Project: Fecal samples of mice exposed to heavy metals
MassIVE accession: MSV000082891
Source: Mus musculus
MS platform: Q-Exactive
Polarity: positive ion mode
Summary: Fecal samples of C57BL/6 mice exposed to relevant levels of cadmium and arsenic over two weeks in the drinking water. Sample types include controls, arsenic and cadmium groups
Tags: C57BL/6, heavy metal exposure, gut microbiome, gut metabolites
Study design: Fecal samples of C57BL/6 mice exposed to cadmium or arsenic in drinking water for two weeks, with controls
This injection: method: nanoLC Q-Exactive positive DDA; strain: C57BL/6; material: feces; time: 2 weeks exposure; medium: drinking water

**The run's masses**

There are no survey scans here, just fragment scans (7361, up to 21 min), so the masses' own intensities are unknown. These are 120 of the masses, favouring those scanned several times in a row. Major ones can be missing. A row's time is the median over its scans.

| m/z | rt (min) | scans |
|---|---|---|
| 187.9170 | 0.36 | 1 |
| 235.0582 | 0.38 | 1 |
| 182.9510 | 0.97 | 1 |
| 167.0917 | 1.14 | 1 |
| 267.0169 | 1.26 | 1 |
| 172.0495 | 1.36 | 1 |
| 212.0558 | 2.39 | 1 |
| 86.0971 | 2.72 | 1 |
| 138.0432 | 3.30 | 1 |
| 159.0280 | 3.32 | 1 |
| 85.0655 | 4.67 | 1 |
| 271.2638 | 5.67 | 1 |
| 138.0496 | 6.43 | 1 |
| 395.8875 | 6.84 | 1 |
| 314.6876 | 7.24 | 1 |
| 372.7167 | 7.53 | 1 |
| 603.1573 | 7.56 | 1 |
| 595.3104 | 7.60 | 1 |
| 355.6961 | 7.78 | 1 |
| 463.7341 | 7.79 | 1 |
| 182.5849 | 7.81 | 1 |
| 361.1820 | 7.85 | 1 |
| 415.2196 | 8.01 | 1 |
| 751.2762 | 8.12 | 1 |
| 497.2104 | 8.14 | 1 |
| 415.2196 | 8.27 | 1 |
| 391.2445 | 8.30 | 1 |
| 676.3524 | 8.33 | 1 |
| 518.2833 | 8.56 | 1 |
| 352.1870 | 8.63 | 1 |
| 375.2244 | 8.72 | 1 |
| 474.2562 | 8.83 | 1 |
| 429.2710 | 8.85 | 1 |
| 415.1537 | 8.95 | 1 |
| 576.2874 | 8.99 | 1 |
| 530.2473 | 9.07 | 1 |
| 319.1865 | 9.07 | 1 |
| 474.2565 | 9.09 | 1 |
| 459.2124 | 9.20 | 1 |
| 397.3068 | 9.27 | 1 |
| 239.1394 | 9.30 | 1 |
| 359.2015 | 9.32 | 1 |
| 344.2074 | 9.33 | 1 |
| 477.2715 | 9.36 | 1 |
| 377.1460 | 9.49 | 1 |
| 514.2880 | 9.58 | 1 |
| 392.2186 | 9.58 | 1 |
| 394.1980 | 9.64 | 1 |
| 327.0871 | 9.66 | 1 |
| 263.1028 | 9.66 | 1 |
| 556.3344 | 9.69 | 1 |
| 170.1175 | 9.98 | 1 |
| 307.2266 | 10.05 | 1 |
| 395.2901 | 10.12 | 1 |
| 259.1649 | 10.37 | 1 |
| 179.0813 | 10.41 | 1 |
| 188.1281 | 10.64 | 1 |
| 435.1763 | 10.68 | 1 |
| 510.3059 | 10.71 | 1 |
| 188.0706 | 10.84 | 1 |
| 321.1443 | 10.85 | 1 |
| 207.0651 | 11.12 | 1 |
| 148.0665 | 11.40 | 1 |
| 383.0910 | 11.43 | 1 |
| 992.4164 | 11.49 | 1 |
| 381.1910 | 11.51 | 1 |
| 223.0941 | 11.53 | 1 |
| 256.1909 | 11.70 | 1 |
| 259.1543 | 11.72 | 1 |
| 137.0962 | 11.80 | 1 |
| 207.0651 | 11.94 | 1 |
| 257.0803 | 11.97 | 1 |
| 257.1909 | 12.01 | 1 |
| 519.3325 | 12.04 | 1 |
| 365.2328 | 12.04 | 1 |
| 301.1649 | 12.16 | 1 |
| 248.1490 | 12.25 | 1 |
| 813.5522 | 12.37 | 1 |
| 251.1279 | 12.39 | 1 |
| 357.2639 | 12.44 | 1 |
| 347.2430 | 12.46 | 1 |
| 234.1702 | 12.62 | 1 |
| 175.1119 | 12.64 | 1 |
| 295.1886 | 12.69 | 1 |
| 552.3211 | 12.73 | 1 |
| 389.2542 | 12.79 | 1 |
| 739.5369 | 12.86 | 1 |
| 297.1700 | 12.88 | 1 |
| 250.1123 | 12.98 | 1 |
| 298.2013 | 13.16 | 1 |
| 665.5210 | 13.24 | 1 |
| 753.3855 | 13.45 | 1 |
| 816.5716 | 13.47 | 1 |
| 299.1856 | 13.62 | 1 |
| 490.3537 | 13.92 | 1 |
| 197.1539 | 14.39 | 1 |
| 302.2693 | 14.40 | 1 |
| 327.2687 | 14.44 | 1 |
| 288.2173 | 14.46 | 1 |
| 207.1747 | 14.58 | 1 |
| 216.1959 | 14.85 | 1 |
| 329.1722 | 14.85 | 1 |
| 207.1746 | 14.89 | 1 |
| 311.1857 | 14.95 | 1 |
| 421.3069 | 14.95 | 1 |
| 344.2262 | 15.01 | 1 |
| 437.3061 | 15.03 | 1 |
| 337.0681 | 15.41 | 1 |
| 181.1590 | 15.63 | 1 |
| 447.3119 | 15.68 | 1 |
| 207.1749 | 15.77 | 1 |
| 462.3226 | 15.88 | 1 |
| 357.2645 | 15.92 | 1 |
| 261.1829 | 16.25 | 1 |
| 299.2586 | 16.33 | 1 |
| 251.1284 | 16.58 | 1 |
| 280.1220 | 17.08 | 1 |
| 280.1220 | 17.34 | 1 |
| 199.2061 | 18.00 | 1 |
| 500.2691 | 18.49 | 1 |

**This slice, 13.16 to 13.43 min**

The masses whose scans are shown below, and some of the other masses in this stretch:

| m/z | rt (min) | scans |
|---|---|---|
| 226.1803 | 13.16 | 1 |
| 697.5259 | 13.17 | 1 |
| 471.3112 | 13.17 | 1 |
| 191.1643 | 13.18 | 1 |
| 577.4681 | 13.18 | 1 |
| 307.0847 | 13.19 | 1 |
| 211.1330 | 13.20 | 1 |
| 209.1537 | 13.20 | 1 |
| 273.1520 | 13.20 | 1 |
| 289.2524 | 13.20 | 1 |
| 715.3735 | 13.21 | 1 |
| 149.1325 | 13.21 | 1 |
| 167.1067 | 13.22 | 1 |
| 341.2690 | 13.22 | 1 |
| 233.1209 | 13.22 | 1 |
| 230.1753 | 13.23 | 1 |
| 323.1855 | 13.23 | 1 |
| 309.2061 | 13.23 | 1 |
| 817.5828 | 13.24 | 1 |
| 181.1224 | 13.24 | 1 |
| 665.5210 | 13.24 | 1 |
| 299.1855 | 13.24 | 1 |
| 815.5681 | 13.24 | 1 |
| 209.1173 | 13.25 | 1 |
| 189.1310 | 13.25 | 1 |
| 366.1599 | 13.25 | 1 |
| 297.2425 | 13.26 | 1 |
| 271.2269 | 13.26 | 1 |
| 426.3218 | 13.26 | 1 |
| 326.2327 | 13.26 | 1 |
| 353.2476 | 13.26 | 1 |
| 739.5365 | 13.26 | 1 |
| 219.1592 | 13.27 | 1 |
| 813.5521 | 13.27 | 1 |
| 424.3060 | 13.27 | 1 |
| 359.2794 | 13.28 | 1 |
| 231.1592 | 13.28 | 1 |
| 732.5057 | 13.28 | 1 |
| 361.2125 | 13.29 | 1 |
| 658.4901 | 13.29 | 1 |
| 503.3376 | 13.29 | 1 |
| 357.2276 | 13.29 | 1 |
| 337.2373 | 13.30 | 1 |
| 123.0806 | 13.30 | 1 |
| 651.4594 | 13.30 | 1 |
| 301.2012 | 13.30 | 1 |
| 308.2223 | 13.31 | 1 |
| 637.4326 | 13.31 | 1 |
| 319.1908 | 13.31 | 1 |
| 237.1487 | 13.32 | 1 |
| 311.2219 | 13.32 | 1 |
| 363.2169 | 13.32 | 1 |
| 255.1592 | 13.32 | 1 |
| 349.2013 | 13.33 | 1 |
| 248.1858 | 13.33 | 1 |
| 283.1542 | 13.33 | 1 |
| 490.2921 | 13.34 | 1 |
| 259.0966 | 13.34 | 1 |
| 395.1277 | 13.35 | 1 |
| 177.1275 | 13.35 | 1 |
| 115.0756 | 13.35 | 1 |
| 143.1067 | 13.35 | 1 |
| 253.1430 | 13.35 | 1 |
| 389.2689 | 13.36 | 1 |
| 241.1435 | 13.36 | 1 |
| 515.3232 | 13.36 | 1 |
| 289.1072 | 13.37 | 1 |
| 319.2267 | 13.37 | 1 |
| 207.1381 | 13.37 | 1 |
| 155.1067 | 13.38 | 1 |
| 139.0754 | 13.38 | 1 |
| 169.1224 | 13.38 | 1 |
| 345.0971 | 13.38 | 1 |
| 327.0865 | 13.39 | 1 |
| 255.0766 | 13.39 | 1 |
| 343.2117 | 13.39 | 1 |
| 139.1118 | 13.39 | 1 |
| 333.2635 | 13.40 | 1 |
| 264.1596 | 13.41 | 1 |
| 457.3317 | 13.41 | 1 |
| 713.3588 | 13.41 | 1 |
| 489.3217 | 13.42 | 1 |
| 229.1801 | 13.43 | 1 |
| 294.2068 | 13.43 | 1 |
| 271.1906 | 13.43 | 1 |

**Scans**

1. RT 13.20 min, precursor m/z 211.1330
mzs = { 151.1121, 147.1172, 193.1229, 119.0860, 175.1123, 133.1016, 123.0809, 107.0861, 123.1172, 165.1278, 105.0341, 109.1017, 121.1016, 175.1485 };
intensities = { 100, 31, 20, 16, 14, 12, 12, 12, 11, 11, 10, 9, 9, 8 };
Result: Likely formula C12H18O3 ([M+H]+, ion C12H19O3+).
Annotated peaks: 105.0341 = C7H5O+ | 107.0861 = C8H11+ | 109.1017 = C8H13+ | 119.0860 = C9H11+ loss of C3H8O3 | 121.1016 = C9H13+ loss of C3H6O3 | 123.0809 = C8H11O+ loss of C4H8O2 | 123.1172 = C9H15+ loss of C3H4O3 | 133.1016 = C10H13+ loss of C2H6O3 | 147.1172 = C11H15+ loss of CH2O2 + H2O | 151.1121 = C10H15O+ loss of C2H4O2 | 165.1278 = C11H17O+ loss of CH2O2 | 175.1123 = C12H15O+ loss of 2 H2O | 193.1229 = C12H17O2+ loss of H2O

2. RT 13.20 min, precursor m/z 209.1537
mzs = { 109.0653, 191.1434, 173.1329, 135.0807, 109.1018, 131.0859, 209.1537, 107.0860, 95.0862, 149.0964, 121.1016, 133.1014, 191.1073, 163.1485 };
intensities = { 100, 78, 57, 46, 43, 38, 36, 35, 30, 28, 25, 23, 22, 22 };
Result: Ion formula C13H21O2+; adduct and structure open.
Annotated peaks: 95.0862 = C7H11+ | 107.0860 = C8H11+ | 109.0653 = C7H9O+ | 109.1018 = C8H13+ | 121.1016 = C9H13+ loss of C4H8O2 | 131.0859 = C10H11+ | 133.1014 = C10H13+ loss of C3H8O2 | 135.0807 = C9H11O+ loss of C4H10O | 149.0964 = C10H13O+ loss of C3H8O | 163.1485 = C12H19+ loss of CH2O2 | 173.1329 = C13H17+ loss of 2 H2O | 191.1434 = C13H19O+ loss of H2O | 209.1537 = C13H21O2+ (precursor)

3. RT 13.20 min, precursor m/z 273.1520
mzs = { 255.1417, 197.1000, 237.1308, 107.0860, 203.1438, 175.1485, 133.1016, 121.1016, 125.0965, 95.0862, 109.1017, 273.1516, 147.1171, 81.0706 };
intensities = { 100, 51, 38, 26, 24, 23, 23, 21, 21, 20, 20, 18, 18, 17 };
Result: Formula only (level 4): ion C14H25O3S+; adduct uncertain.
Annotated peaks: 81.0706 = C6H9+ | 95.0862 = C7H11+ | 107.0860 = C8H11+ | 109.1017 = C8H13+ | 121.1016 = C9H13+ | 125.0965 = C8H13O+ | 133.1016 = C10H13+ | 147.1171 = C11H15+ | 175.1485 = C13H19+ | 197.1000 = C11H17OS+ loss of C3H8O2 | 203.1438 = C14H19O+ | 237.1308 = C14H21OS+ loss of 2 H2O | 255.1417 = C14H23O2S+ loss of H2O | 273.1516 = C14H25O3S+ (precursor)

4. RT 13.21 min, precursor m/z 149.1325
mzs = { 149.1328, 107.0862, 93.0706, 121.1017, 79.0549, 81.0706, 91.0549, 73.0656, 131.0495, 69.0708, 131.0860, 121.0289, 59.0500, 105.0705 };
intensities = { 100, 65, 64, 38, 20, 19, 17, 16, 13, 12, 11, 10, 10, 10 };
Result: Ion formula C11H17+; adduct and structure open.
Annotated peaks: 69.0708 = C5H9+ loss of C6H8 | 79.0549 = C6H7+ loss of C5H10 | 81.0706 = C6H9+ loss of C5H8 | 91.0549 = C7H7+ loss of C4H10 | 93.0706 = C7H9+ loss of C4H8 | 105.0705 = C8H9+ loss of C3H8 | 107.0862 = C8H11+ loss of C3H6 | 121.1017 = C9H13+ loss of C2H4 | 149.1328 = C11H17+ (precursor)

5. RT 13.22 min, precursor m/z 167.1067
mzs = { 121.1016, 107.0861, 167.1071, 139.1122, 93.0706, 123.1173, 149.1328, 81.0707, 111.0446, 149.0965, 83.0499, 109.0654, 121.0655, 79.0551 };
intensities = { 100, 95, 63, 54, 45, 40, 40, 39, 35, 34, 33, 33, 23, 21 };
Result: Ion formula C10H15O2+; adduct and structure open.
Annotated peaks: 79.0551 = C6H7+ loss of C4H8O2 | 81.0707 = C6H9+ loss of C4H6O2 | 83.0499 = C5H7O+ loss of C5H8O | 93.0706 = C7H9+ loss of C3H6O2 | 107.0861 = C8H11+ loss of C2H4O2 | 109.0654 = C7H9O+ loss of C3H6O | 111.0446 = C6H7O2+ loss of C4H8 | 121.0655 = C8H9O+ loss of C2H6O | 121.1016 = C9H13+ loss of CH2O2 | 123.1173 = C9H15+ loss of CO2 | 139.1122 = C9H15O+ loss of CO | 149.0965 = C10H13O+ loss of H2O | 167.1071 = C10H15O2+ (precursor)

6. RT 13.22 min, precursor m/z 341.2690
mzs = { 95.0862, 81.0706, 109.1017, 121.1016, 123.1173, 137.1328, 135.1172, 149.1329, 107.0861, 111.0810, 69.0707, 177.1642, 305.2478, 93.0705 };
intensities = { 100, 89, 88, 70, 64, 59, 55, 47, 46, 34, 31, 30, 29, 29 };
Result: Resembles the [M+H]+ spectrum of S-Methoprene (COC(C)(C)CCCC(C)C=CC=C(C)CC(=O)OC(C)C, m/z 311.2581); the precursor differs by +CH2O. Likely C20H36O4, observed as [M+H]+. The formula is firmer than the structure.
Annotated peaks: 69.0707 = C5H9+ | 81.0706 = C6H9+ | 93.0705 = C7H9+ | 95.0862 = C7H11+ | 107.0861 = C8H11+ | 109.1017 = C8H13+ | 111.0810 = C7H11O+ | 121.1016 = C9H13+ | 123.1173 = C9H15+ | 135.1172 = C10H15+ | 137.1328 = C10H17+ | 149.1329 = C11H17+ | 177.1642 = C13H21+

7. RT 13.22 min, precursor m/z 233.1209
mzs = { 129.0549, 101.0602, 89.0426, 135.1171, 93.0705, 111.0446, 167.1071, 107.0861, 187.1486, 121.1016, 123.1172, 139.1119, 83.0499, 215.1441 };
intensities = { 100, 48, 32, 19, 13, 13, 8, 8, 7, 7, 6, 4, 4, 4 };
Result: Formula only (level 4): ion C11H21O3S+; adduct uncertain.
Annotated peaks: 89.0426 = C4H9S+ | 93.0705 = C7H9+ | 101.0602 = C5H9O2+ | 107.0861 = C8H11+ | 111.0446 = C6H7O2+ | 121.1016 = C9H13+ | 123.1172 = C9H15+ | 129.0549 = C6H9O3+ | 135.1171 = C10H15+ | 167.1071 = C10H15O2+

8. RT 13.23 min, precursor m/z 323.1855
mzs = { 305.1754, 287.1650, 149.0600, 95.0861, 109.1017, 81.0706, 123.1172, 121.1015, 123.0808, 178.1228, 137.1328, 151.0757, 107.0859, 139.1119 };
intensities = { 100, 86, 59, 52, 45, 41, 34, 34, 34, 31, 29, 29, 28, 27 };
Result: Ion formula C18H27O5+; adduct and structure open.
Annotated peaks: 81.0706 = C6H9+ | 95.0861 = C7H11+ | 107.0859 = C8H11+ | 109.1017 = C8H13+ | 121.1015 = C9H13+ | 123.0808 = C8H11O+ | 123.1172 = C9H15+ | 137.1328 = C10H17+ | 139.1119 = C9H15O+ | 149.0600 = C9H9O2+ | 151.0757 = C9H11O2+ | 287.1650 = C18H23O3+ loss of 2 H2O | 305.1754 = C18H25O4+ loss of H2O

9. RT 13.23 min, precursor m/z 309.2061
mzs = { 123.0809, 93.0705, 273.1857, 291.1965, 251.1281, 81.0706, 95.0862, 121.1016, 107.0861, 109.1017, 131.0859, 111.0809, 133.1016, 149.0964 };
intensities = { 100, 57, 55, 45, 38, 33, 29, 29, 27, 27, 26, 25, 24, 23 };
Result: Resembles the [M+H-2H2O]+ spectrum of FA 18:2;O3 (m/z 293.2111); the precursor differs by +O. That gives C18H29O4+. The scaffold is a hypothesis.
Annotated peaks: 81.0706 = C6H9+ | 93.0705 = C7H9+ | 95.0862 = C7H11+ | 107.0861 = C8H11+ | 109.1017 = C8H13+ | 111.0809 = C7H11O+ | 121.1016 = C9H13+ | 123.0809 = C8H11O+ | 131.0859 = C10H11+ | 133.1016 = C10H13+ | 149.0964 = C10H13O+ | 273.1857 = C18H25O2+ loss of 2 H2O | 291.1965 = C18H27O3+ loss of H2O

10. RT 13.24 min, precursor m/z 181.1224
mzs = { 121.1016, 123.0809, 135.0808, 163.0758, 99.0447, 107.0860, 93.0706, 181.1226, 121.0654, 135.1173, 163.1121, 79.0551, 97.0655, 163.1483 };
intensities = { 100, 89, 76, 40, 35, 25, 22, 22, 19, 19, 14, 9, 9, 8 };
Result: Ion formula C11H17O2+; adduct and structure open.
Annotated peaks: 79.0551 = C6H7+ | 93.0706 = C7H9+ loss of C4H8O2 | 97.0655 = C6H9O+ loss of C5H8O | 99.0447 = C5H7O2+ loss of C6H10 | 107.0860 = C8H11+ loss of C3H6O2 | 121.0654 = C8H9O+ loss of C3H8O | 121.1016 = C9H13+ loss of C2H4O2 | 123.0809 = C8H11O+ loss of C3H6O | 135.0808 = C9H11O+ loss of C2H6O | 135.1173 = C10H15+ loss of CH2O2 | 163.1121 = C11H15O+ loss of H2O | 181.1226 = C11H17O2+ (precursor)

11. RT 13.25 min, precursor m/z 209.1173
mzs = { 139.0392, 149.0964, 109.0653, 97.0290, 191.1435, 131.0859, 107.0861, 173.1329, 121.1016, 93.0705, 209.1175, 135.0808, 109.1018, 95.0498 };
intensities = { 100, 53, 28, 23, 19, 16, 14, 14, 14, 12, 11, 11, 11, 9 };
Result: Ion formula C12H17O3+; adduct and structure open.
Annotated peaks: 93.0705 = C7H9+ | 95.0498 = C6H7O+ | 97.0290 = C5H5O2+ | 107.0861 = C8H11+ | 109.0653 = C7H9O+ | 109.1018 = C8H13+ | 121.1016 = C9H13+ loss of C3H4O3 | 131.0859 = C10H11+ loss of C2H6O3 | 135.0808 = C9H11O+ loss of C3H6O2 | 139.0392 = C7H7O3+ loss of C5H10 | 149.0964 = C10H13O+ loss of C2H4O2 | 209.1175 = C12H17O3+ (precursor)

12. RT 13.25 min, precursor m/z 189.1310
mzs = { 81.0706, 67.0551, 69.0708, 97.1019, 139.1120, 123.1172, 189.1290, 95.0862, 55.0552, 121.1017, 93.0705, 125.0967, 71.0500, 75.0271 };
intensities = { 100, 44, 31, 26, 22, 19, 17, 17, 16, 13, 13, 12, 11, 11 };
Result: Ion formula C10H21OS+; adduct and structure open.
Annotated peaks: 55.0552 = C4H7+ | 67.0551 = C5H7+ | 69.0708 = C5H9+ | 71.0500 = C4H7O+ | 75.0271 = C3H7S+ | 81.0706 = C6H9+ | 93.0705 = C7H9+ | 95.0862 = C7H11+ | 97.1019 = C7H13+ loss of C3H8OS | 121.1017 = C9H13+ | 123.1172 = C9H15+ | 125.0967 = C8H13O+ | 139.1120 = C9H15O+

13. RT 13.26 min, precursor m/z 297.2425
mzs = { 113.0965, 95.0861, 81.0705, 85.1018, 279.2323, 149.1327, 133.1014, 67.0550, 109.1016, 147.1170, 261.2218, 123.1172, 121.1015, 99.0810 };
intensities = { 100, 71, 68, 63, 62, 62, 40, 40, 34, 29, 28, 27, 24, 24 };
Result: Likely formula C18H32O3 ([M+H]+, ion C18H33O3+). Likely class: Fatty Acyls.
Annotated peaks: 67.0550 = C5H7+ | 81.0705 = C6H9+ | 85.1018 = C6H13+ | 95.0861 = C7H11+ | 99.0810 = C6H11O+ | 109.1016 = C8H13+ | 113.0965 = C7H13O+ | 121.1015 = C9H13+ | 123.1172 = C9H15+ | 133.1014 = C10H13+ | 147.1170 = C11H15+ | 149.1327 = C11H17+ | 261.2218 = C18H29O+ loss of 2 H2O | 279.2323 = C18H31O2+ loss of H2O

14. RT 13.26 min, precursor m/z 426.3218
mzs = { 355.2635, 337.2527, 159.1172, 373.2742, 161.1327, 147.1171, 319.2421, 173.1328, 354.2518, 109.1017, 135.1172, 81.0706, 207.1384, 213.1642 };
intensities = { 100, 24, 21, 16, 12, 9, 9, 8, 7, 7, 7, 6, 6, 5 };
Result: Putatively cholic acid (C24H40O5, [M+NH4]+): CC(CCC(=O)O)C1CCC2C3C(O)CC4CC(O)CCC4(C)C3CC(O)C12C. Class: Lipids and lipid-like molecules / Steroids and steroid derivatives.
Annotated peaks: 81.0706 = C6H9+ | 109.1017 = C8H13+ | 135.1172 = C10H15+ | 147.1171 = C11H15+ | 159.1172 = C12H15+ | 161.1327 = C12H17+ | 173.1328 = C13H17+ | 207.1384 = C13H19O2+ | 213.1642 = C16H21+ | 337.2527 = C24H33O+ | 355.2635 = C24H35O2+ | 373.2742 = C24H37O3+ loss of 2 H2O + NH3

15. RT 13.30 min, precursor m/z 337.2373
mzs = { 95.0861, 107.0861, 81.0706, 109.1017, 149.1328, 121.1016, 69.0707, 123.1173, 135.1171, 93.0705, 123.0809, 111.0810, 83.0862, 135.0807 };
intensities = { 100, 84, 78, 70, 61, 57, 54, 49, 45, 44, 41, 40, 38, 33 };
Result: Ion formula C20H33O4+; adduct and structure open.
Annotated peaks: 69.0707 = C5H9+ | 81.0706 = C6H9+ | 83.0862 = C6H11+ | 93.0705 = C7H9+ | 95.0861 = C7H11+ | 107.0861 = C8H11+ | 109.1017 = C8H13+ | 111.0810 = C7H11O+ | 121.1016 = C9H13+ | 123.0809 = C8H11O+ | 123.1173 = C9H15+ | 135.0807 = C9H11O+ | 135.1171 = C10H15+ | 149.1328 = C11H17+

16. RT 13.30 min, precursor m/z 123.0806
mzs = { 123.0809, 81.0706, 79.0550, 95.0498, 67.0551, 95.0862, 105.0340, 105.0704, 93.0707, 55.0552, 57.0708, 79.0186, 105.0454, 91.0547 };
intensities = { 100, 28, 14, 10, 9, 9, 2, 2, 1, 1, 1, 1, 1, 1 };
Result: Ion formula C8H11O+; adduct and structure open.
Annotated peaks: 55.0552 = C4H7+ loss of C4H4O | 57.0708 = C4H9+ loss of C4H2O | 67.0551 = C5H7+ loss of C3H4O | 79.0550 = C6H7+ loss of C2H4O | 81.0706 = C6H9+ loss of C2H2O | 93.0707 = C7H9+ loss of CH2O | 95.0498 = C6H7O+ loss of C2H4 | 95.0862 = C7H11+ loss of CO | 105.0704 = C8H9+ loss of H2O | 123.0809 = C8H11O+ (precursor)

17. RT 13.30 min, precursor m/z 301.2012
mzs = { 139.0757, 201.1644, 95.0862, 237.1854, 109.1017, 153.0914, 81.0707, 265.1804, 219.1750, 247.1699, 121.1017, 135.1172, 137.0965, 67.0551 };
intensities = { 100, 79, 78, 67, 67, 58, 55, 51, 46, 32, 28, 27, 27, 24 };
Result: Likely formula C16H28O5 ([M+H]+, ion C16H29O5+).
Annotated peaks: 67.0551 = C5H7+ | 81.0707 = C6H9+ | 95.0862 = C7H11+ | 109.1017 = C8H13+ | 121.1017 = C9H13+ | 135.1172 = C10H15+ | 137.0965 = C9H13O+ | 139.0757 = C8H11O2+ | 153.0914 = C9H13O2+ | 201.1644 = C15H21+ | 219.1750 = C15H23O+ | 237.1854 = C15H25O2+ loss of CH2O2 + H2O | 247.1699 = C16H23O2+ loss of 3 H2O | 265.1804 = C16H25O3+ loss of 2 H2O
Chance of each structure for C16H28O5 [M+H]+: O=C(O)CCCCCCCC(=O)CCCCCCC(=O)O (in silico) (11%) | none of these (89%)

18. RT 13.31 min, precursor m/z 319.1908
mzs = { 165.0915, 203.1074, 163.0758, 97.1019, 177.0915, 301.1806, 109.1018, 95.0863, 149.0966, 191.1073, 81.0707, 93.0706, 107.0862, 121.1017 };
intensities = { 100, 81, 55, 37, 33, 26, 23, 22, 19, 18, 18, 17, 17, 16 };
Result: Ion formula C19H27O4+; adduct and structure open.
Annotated peaks: 81.0707 = C6H9+ | 93.0706 = C7H9+ | 95.0863 = C7H11+ | 97.1019 = C7H13+ | 107.0862 = C8H11+ | 109.1018 = C8H13+ | 121.1017 = C9H13+ | 149.0966 = C10H13O+ | 163.0758 = C10H11O2+ | 165.0915 = C10H13O2+ | 177.0915 = C11H13O2+ | 191.1073 = C12H15O2+ | 203.1074 = C13H15O2+ | 301.1806 = C19H25O3+ loss of H2O

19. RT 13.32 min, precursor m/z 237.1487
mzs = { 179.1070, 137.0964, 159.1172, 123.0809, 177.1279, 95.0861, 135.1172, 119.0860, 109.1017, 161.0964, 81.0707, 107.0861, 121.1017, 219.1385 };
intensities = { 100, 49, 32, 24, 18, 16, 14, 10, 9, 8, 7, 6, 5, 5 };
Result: Likely formula C14H20O3 ([M+H]+, ion C14H21O3+).
Annotated peaks: 81.0707 = C6H9+ | 95.0861 = C7H11+ | 107.0861 = C8H11+ | 109.1017 = C8H13+ | 119.0860 = C9H11+ | 121.1017 = C9H13+ | 123.0809 = C8H11O+ | 135.1172 = C10H15+ | 137.0964 = C9H13O+ | 159.1172 = C12H15+ loss of C2H6O3 | 161.0964 = C11H13O+ loss of C3H8O2 | 177.1279 = C12H17O+ loss of C2H4O2 | 179.1070 = C11H15O2+ loss of C3H6O | 219.1385 = C14H19O2+ loss of H2O
Chance of each structure for C14H20O3 [M+H]+: CC(=O)C=C(C)C12OOC(C=C1C)CC2(C)C (39%) | CC(=O)C=C(C)C12OC1(C)C1OC1CC2(C)C (7%) | CC(=O)C=CC12OC1(C)C1(CCC2(C)C)CO1 (5%) | none of these (49%)

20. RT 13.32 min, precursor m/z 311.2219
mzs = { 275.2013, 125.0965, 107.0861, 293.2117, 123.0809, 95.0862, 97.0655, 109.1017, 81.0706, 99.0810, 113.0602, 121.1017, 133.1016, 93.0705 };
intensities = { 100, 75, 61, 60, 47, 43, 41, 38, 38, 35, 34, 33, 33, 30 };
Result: Ion formula C18H31O4+; adduct and structure open. Likely class: Fatty Acyls.
Annotated peaks: 81.0706 = C6H9+ | 93.0705 = C7H9+ | 95.0862 = C7H11+ | 97.0655 = C6H9O+ | 99.0810 = C6H11O+ | 107.0861 = C8H11+ | 109.1017 = C8H13+ | 113.0602 = C6H9O2+ | 121.1017 = C9H13+ | 123.0809 = C8H11O+ | 125.0965 = C8H13O+ | 133.1016 = C10H13+ | 275.2013 = C18H27O2+ loss of 2 H2O | 293.2117 = C18H29O3+ loss of H2O

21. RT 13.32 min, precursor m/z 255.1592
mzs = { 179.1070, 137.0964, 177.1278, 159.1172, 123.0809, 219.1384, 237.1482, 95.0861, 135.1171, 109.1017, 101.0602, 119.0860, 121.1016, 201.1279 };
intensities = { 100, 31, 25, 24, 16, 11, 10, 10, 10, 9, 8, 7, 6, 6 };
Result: Ion formula C14H23O4+; adduct and structure open.
Annotated peaks: 95.0861 = C7H11+ | 101.0602 = C5H9O2+ | 109.1017 = C8H13+ | 119.0860 = C9H11+ | 121.1016 = C9H13+ | 123.0809 = C8H11O+ | 135.1171 = C10H15+ | 137.0964 = C9H13O+ | 159.1172 = C12H15+ | 177.1278 = C12H17O+ loss of C2H6O3 | 179.1070 = C11H15O2+ loss of C3H8O2 | 201.1279 = C14H17O+ loss of 3 H2O | 219.1384 = C14H19O2+ loss of 2 H2O

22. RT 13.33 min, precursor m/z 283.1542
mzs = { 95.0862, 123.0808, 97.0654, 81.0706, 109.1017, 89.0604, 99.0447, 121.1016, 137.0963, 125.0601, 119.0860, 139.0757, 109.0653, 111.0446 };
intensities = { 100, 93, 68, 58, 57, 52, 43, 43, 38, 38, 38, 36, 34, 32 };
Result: Likely formula C15H22O5 ([M+H]+, ion C15H23O5+).
Annotated peaks: 81.0706 = C6H9+ | 89.0604 = C4H9O2+ | 95.0862 = C7H11+ | 97.0654 = C6H9O+ | 99.0447 = C5H7O2+ | 109.0653 = C7H9O+ | 109.1017 = C8H13+ | 111.0446 = C6H7O2+ | 119.0860 = C9H11+ | 121.1016 = C9H13+ | 123.0808 = C8H11O+ | 125.0601 = C7H9O2+ | 137.0963 = C9H13O+ | 139.0757 = C8H11O2+
Chance of each structure for C15H22O5 [M+H]+: artemisinin, CC1CCC2C(C)C(=O)OC3OC4(C)CCC1C32OO4 (11%) | CC(C=CC1(O)C2(C)COC1(C)CC(O)C2)=CC(=O)O (5%) | none of these (84%)

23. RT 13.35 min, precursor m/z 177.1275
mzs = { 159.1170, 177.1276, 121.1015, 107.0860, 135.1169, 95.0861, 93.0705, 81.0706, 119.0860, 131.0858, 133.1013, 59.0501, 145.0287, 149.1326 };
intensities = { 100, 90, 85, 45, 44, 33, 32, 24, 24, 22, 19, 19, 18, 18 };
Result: Ion formula C12H17O+; adduct and structure open.
Annotated peaks: 59.0501 = C3H7O+ | 81.0706 = C6H9+ loss of C6H8O | 93.0705 = C7H9+ loss of C5H8O | 95.0861 = C7H11+ loss of C5H6O | 107.0860 = C8H11+ loss of C4H6O | 119.0860 = C9H11+ loss of C3H6O | 121.1015 = C9H13+ loss of C3H4O | 131.0858 = C10H11+ loss of C2H6O | 133.1013 = C10H13+ loss of C2H4O | 135.1169 = C10H15+ loss of C2H2O | 149.1326 = C11H17+ loss of CO | 159.1170 = C12H15+ loss of H2O | 177.1276 = C12H17O+ (precursor)

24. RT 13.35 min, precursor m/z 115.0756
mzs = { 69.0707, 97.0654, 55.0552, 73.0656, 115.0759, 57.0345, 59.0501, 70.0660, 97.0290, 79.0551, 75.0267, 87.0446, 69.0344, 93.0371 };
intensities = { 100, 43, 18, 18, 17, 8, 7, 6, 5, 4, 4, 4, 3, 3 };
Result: Likely formula C6H10O2 ([M+H]+, ion C6H11O2+). Likely class: Lactones.
Annotated peaks: 55.0552 = C4H7+ loss of C2H4O2 | 57.0345 = C3H5O+ loss of C3H6O | 59.0501 = C3H7O+ loss of C3H4O | 69.0707 = C5H9+ loss of CH2O2 | 73.0656 = C4H9O+ loss of C2H2O | 79.0551 = C6H7+ loss of 2 H2O | 97.0654 = C6H9O+ loss of H2O | 115.0759 = C6H11O2+ (precursor)

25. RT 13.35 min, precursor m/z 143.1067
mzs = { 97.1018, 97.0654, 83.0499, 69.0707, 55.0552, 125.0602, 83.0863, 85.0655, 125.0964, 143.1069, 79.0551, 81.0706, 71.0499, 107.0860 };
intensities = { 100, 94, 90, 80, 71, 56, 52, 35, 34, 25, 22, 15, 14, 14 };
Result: Ion formula C8H15O2+; adduct and structure open.
Annotated peaks: 55.0552 = C4H7+ loss of C4H8O2 | 69.0707 = C5H9+ loss of C3H6O2 | 71.0499 = C4H7O+ loss of C4H8O | 79.0551 = C6H7+ | 81.0706 = C6H9+ loss of C2H6O2 | 83.0499 = C5H7O+ loss of C3H8O | 83.0863 = C6H11+ loss of C2H4O2 | 85.0655 = C5H9O+ loss of C3H6O | 97.0654 = C6H9O+ loss of C2H6O | 97.1018 = C7H13+ loss of CH2O2 | 107.0860 = C8H11+ loss of 2 H2O | 125.0964 = C8H13O+ loss of H2O | 143.1069 = C8H15O2+ (precursor)

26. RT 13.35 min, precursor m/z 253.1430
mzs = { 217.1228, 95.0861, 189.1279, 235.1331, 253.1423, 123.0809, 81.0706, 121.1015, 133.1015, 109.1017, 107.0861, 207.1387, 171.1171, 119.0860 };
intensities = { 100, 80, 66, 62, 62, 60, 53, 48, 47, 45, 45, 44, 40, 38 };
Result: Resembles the [M+H]+ spectrum of Burrodin (C=C1C(=O)OC2CC(C)C3C(O)CC(=O)C3(C)CC12, m/z 265.1434); the precursor differs by -C. Likely C14H20O4, observed as [M+H]+. The formula is firmer than the structure.
Annotated peaks: 81.0706 = C6H9+ | 95.0861 = C7H11+ | 107.0861 = C8H11+ | 109.1017 = C8H13+ | 119.0860 = C9H11+ | 121.1015 = C9H13+ | 123.0809 = C8H11O+ | 133.1015 = C10H13+ | 171.1171 = C13H15+ | 189.1279 = C13H17O+ loss of CH2O2 + H2O | 207.1387 = C13H19O2+ loss of CH2O2 | 217.1228 = C14H17O2+ loss of 2 H2O | 235.1331 = C14H19O3+ loss of H2O | 253.1423 = C14H21O4+ (precursor)

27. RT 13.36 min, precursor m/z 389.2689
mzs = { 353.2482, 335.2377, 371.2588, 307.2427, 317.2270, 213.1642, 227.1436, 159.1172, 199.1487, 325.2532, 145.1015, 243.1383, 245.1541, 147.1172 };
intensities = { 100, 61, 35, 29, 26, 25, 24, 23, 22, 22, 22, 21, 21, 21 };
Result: Ion formula C24H37O4+; adduct and structure open. Likely class: Steroids and steroid derivatives.
Annotated peaks: 145.1015 = C11H13+ | 147.1172 = C11H15+ | 159.1172 = C12H15+ | 199.1487 = C15H19+ | 213.1642 = C16H21+ | 227.1436 = C16H19O+ | 243.1383 = C16H19O2+ | 245.1541 = C16H21O2+ | 307.2427 = C23H31+ | 317.2270 = C24H29+ | 325.2532 = C23H33O+ loss of CH2O2 + H2O | 335.2377 = C24H31O+ loss of 3 H2O | 353.2482 = C24H33O2+ loss of 2 H2O | 371.2588 = C24H35O3+ loss of H2O

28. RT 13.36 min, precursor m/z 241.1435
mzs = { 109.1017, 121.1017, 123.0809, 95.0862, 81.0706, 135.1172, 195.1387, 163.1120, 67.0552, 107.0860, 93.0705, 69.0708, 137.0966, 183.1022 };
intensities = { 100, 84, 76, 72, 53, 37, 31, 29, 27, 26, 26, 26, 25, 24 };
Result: Likely formula C13H20O4 ([M+H]+, ion C13H21O4+).
Annotated peaks: 67.0552 = C5H7+ | 69.0708 = C5H9+ | 81.0706 = C6H9+ | 93.0705 = C7H9+ | 95.0862 = C7H11+ | 107.0860 = C8H11+ | 109.1017 = C8H13+ | 121.1017 = C9H13+ | 123.0809 = C8H11O+ | 135.1172 = C10H15+ | 137.0966 = C9H13O+ | 163.1120 = C11H15O+ loss of C2H6O3 | 183.1022 = C10H15O3+ loss of C3H6O | 195.1387 = C12H19O2+ loss of CH2O2

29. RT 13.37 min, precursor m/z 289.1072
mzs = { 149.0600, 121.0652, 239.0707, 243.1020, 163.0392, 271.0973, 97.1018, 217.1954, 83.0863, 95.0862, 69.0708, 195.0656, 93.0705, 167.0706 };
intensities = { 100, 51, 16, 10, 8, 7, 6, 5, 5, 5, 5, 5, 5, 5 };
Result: Likely formula C16H16O5 ([M+H]+, ion C16H17O5+).
Annotated peaks: 69.0708 = C5H9+ | 83.0863 = C6H11+ | 93.0705 = C7H9+ | 95.0862 = C7H11+ | 121.0652 = C8H9O+ | 149.0600 = C9H9O2+ | 163.0392 = C9H7O3+ | 167.0706 = C9H11O3+ | 195.0656 = C10H11O4+ loss of C6H6O | 239.0707 = C15H11O3+ | 243.1020 = C15H15O3+ loss of CH2O2 | 271.0973 = C16H15O4+ loss of H2O

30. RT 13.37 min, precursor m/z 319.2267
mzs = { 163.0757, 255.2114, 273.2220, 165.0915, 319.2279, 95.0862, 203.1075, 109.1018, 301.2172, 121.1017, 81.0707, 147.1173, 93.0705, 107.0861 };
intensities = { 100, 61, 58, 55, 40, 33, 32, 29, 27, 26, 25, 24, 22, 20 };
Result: Ion formula C20H31O3+; adduct and structure open.
Annotated peaks: 81.0707 = C6H9+ | 93.0705 = C7H9+ | 95.0862 = C7H11+ | 107.0861 = C8H11+ | 109.1018 = C8H13+ | 121.1017 = C9H13+ | 147.1173 = C11H15+ | 163.0757 = C10H11O2+ | 165.0915 = C10H13O2+ | 203.1075 = C13H15O2+ | 255.2114 = C19H27+ loss of CH2O2 + H2O | 273.2220 = C19H29O+ loss of CH2O2 | 301.2172 = C20H29O2+ loss of H2O | 319.2279 = C20H31O3+ (precursor)

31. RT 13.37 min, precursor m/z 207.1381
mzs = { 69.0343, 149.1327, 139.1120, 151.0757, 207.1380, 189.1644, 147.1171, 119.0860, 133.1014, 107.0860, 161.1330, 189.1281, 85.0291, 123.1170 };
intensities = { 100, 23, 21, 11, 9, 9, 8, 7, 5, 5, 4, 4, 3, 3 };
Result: Ion formula C13H19O2+; adduct and structure open.
Annotated peaks: 69.0343 = C4H5O+ | 107.0860 = C8H11+ | 119.0860 = C9H11+ loss of C4H8O2 | 133.1014 = C10H13+ loss of C3H6O2 | 139.1120 = C9H15O+ loss of C4H4O | 147.1171 = C11H15+ loss of C2H4O2 | 149.1327 = C11H17+ loss of C2H2O2 | 151.0757 = C9H11O2+ loss of C4H8 | 207.1380 = C13H19O2+ (precursor)

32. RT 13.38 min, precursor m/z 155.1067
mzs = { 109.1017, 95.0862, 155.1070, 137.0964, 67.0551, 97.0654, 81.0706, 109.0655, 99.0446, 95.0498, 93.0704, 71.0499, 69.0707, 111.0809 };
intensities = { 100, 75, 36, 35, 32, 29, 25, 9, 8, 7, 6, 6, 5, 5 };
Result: Likely formula C9H14O2 ([M+H]+, ion C9H15O2+).
Annotated peaks: 67.0551 = C5H7+ loss of C4H8O2 | 69.0707 = C5H9+ loss of C4H6O2 | 71.0499 = C4H7O+ loss of C5H8O | 81.0706 = C6H9+ loss of C3H6O2 | 93.0704 = C7H9+ loss of C2H6O2 | 95.0498 = C6H7O+ loss of C3H8O | 95.0862 = C7H11+ loss of C2H4O2 | 97.0654 = C6H9O+ loss of C3H6O | 99.0446 = C5H7O2+ loss of C4H8 | 109.0655 = C7H9O+ loss of C2H6O | 109.1017 = C8H13+ loss of CH2O2 | 111.0809 = C7H11O+ loss of C2H4O | 137.0964 = C9H13O+ loss of H2O | 155.1070 = C9H15O2+ (precursor)
Chance of each structure for C9H14O2 [M+H]+: 5-pent-1-enyloxolan-2-one, CCCC=CC1CCC(=O)O1 (21%) | none of these (79%)

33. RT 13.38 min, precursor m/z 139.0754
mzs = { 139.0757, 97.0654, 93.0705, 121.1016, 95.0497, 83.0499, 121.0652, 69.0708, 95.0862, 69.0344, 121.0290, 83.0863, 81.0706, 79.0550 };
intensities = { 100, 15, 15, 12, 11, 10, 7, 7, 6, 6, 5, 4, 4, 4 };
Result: Likely formula C8H10O2 ([M+H]+, ion C8H11O2+).
Annotated peaks: 69.0344 = C4H5O+ loss of C4H6O | 69.0708 = C5H9+ loss of C3H2O2 | 79.0550 = C6H7+ loss of C2H4O2 | 81.0706 = C6H9+ loss of C2H2O2 | 83.0499 = C5H7O+ loss of C3H4O | 83.0863 = C6H11+ loss of C2O2 | 93.0705 = C7H9+ loss of CH2O2 | 95.0497 = C6H7O+ loss of C2H4O | 95.0862 = C7H11+ loss of CO2 | 97.0654 = C6H9O+ loss of C2H2O | 121.0652 = C8H9O+ loss of H2O | 139.0757 = C8H11O2+ (precursor)

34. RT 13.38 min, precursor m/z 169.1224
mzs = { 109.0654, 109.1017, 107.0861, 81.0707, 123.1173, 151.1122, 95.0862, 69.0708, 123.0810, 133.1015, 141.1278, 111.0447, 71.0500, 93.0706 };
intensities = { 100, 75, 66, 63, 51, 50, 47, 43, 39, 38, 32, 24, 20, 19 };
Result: Ion formula C10H17O2+; adduct and structure open.
Annotated peaks: 69.0708 = C5H9+ | 71.0500 = C4H7O+ loss of C6H10O | 81.0707 = C6H9+ loss of C4H8O2 | 93.0706 = C7H9+ loss of C3H8O2 | 95.0862 = C7H11+ loss of C3H6O2 | 107.0861 = C8H11+ loss of C2H6O2 | 109.0654 = C7H9O+ loss of C3H8O | 109.1017 = C8H13+ loss of C2H4O2 | 111.0447 = C6H7O2+ loss of C4H10 | 123.0810 = C8H11O+ loss of C2H6O | 123.1173 = C9H15+ loss of CH2O2 | 133.1015 = C10H13+ loss of 2 H2O | 141.1278 = C9H17O+ loss of CO | 151.1122 = C10H15O+ loss of H2O

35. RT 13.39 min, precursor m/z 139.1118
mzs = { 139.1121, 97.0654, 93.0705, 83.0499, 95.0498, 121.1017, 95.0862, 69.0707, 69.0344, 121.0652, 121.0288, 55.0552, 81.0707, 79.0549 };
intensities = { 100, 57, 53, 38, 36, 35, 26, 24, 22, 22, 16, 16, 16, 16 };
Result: Ion formula C9H15O+; adduct and structure open. May be an in-source fragment.
Annotated peaks: 55.0552 = C4H7+ loss of C5H8O | 69.0344 = C4H5O+ loss of C5H10 | 69.0707 = C5H9+ loss of C4H6O | 79.0549 = C6H7+ loss of C3H8O | 81.0707 = C6H9+ loss of C3H6O | 83.0499 = C5H7O+ loss of C4H8 | 93.0705 = C7H9+ loss of C2H6O | 95.0498 = C6H7O+ loss of C3H8 | 95.0862 = C7H11+ loss of C2H4O | 97.0654 = C6H9O+ loss of C3H6 | 121.1017 = C9H13+ loss of H2O | 139.1121 = C9H15O+ (precursor)

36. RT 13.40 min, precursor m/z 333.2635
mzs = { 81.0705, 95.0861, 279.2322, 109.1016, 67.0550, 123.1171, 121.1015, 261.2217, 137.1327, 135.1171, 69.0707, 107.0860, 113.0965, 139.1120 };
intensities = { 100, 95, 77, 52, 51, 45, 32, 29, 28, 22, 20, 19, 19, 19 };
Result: Likely formula C18H36O5 ([M+H]+, ion C18H37O5+). Likely class: Fatty Acyls.
Annotated peaks: 67.0550 = C5H7+ | 69.0707 = C5H9+ | 81.0705 = C6H9+ | 95.0861 = C7H11+ | 107.0860 = C8H11+ | 109.1016 = C8H13+ | 113.0965 = C7H13O+ | 121.1015 = C9H13+ | 123.1171 = C9H15+ | 135.1171 = C10H15+ | 137.1327 = C10H17+ | 139.1120 = C9H15O+ | 261.2217 = C18H29O+ | 279.2322 = C18H31O2+ loss of 3 H2O
Chance of each structure for C18H36O5 [M+H]+: CCCCCC(O)C(O)CC(O)CCCCCCCCC(=O)O (in silico) (5%) | 9,10,13-trihydroxystearic acid, CCCCCC(O)CCC(O)C(O)CCCCCCCC(=O)O (4%) | 9,12,13-trihydroxyoctadecanoic acid, CCCCCC(O)C(O)CCC(O)CCCCCCCC(=O)O (in silico) (3%) | none of these (88%)

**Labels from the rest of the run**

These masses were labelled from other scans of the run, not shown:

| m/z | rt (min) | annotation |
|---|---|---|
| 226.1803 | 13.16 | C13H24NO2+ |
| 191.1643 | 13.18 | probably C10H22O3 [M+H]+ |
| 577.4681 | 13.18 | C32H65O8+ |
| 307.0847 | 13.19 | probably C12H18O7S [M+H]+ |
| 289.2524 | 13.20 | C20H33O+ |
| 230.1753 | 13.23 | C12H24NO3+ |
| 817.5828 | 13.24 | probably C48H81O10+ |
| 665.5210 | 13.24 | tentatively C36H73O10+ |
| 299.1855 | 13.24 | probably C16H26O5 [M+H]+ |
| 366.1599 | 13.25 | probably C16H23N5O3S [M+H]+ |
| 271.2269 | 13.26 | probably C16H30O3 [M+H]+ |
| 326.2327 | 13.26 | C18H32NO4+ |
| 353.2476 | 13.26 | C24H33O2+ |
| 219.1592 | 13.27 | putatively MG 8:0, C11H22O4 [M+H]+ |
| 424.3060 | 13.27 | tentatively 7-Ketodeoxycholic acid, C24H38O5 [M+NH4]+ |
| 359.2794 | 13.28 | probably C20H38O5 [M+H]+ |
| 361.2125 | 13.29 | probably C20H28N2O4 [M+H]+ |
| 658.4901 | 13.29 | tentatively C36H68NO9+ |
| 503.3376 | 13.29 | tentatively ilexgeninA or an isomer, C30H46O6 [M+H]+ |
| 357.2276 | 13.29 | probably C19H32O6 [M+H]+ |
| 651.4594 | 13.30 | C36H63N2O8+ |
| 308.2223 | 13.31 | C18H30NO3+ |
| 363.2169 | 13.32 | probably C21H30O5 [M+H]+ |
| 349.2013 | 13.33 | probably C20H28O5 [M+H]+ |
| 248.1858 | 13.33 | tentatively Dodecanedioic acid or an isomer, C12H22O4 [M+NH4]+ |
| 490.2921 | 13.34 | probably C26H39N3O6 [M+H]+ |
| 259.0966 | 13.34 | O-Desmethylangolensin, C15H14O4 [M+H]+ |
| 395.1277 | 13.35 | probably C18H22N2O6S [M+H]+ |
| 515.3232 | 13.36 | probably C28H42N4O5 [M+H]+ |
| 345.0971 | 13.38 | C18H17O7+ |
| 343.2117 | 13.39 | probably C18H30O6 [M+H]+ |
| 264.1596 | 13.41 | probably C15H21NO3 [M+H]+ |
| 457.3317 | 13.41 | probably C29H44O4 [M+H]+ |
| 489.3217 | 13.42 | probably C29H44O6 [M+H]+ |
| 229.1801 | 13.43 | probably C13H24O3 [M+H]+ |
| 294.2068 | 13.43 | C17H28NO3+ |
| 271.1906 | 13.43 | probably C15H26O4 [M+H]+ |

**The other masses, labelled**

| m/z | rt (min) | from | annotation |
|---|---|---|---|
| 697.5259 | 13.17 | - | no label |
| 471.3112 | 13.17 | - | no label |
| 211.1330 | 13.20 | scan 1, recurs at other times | probably C12H18O3 [M+H]+ (perhaps background, or a peak's tail) |
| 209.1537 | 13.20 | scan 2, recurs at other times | C13H21O2+ (perhaps background, or a peak's tail) |
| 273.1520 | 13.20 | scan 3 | C14H25O3S+ |
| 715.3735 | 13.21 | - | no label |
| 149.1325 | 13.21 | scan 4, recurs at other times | C11H17+ (perhaps background, or a peak's tail) |
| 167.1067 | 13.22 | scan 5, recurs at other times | C10H15O2+ (perhaps background, or a peak's tail) |
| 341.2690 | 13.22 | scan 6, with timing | probably [M+H-H2O]+ of the molecule that gives 359.2794 (C20H38O5) |
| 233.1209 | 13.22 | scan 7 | C11H21O3S+ |
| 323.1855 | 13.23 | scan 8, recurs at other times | C18H27O5+ (perhaps background, or a peak's tail) |
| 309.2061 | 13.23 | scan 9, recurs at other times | C18H29O4+ (perhaps background, or a peak's tail) |
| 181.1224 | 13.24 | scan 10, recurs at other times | C11H17O2+ (perhaps background, or a peak's tail) |
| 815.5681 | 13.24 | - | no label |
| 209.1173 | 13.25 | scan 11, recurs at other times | C12H17O3+ (perhaps background, or a peak's tail) |
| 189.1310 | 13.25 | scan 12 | C10H21OS+ |
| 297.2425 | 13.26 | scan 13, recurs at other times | probably C18H32O3 [M+H]+ (perhaps background, or a peak's tail) |
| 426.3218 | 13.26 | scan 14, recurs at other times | putatively cholic acid, C24H40O5 [M+NH4]+ (perhaps background, or a peak's tail) |
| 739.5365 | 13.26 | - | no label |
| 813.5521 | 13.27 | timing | probably [2M+H]+ of the molecule that gives 424.3060 (tentatively 7-Ketodeoxycholic acid) |
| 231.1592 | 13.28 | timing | probably [M+H]+ of the molecule that gives 248.1858 (tentatively Dodecanedioic acid or an isomer) |
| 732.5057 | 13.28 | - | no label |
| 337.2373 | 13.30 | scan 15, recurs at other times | C20H33O4+ (perhaps background, or a peak's tail) |
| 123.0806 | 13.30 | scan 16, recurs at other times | C8H11O+ (perhaps background, or a peak's tail) |
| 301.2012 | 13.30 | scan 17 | probably C16H28O5 [M+H]+ |
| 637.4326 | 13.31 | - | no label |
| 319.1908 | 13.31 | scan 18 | C19H27O4+ |
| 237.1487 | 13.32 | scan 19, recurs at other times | probably C14H20O3 [M+H]+ (perhaps background, or a peak's tail) |
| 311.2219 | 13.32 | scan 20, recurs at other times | C18H31O4+ (perhaps background, or a peak's tail) |
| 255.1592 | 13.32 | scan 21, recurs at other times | C14H23O4+ (perhaps background, or a peak's tail) |
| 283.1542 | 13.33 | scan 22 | probably C15H22O5 [M+H]+ |
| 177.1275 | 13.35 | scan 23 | C12H17O+ |
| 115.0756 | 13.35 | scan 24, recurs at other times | probably C6H10O2 [M+H]+ (perhaps background, or a peak's tail) |
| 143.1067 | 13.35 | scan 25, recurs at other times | C8H15O2+ (perhaps background, or a peak's tail) |
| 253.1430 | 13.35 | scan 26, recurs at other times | probably C14H20O4 [M+H]+ (perhaps background, or a peak's tail) |
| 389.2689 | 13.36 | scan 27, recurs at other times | C24H37O4+ (perhaps background, or a peak's tail) |
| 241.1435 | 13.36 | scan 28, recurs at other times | probably C13H20O4 [M+H]+ (perhaps background, or a peak's tail) |
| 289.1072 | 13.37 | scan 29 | probably C16H16O5 [M+H]+ |
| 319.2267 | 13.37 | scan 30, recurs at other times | C20H31O3+ (perhaps background, or a peak's tail) |
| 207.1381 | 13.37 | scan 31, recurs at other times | C13H19O2+ (perhaps background, or a peak's tail) |
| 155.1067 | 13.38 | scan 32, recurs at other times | probably C9H14O2 [M+H]+ (perhaps background, or a peak's tail) |
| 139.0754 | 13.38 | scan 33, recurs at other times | probably C8H10O2 [M+H]+ (perhaps background, or a peak's tail) |
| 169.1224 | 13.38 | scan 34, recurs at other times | C10H17O2+ (perhaps background, or a peak's tail) |
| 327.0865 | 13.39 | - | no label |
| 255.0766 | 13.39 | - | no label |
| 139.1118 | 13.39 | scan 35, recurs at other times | C9H15O+ (perhaps background, or a peak's tail) |
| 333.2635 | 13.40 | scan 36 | probably C18H36O5 [M+H]+ |
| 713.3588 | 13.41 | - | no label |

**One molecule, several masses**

- At 13.27 min, 2 masses probably come from one molecule, tentatively 7-Ketodeoxycholic acid (C24H38O5): 424.3060 [M+NH4]+ and 813.5521 [2M+H]+.
- At 13.28 min, 2 masses probably come from one molecule, C20H38O5: 359.2794 [M+H]+ and 341.2690 [M+H-H2O]+.
- At 13.33 min, 2 masses probably come from one molecule, tentatively Dodecanedioic acid or an isomer (C12H22O4): 248.1858 [M+NH4]+ and 231.1592 [M+H]+.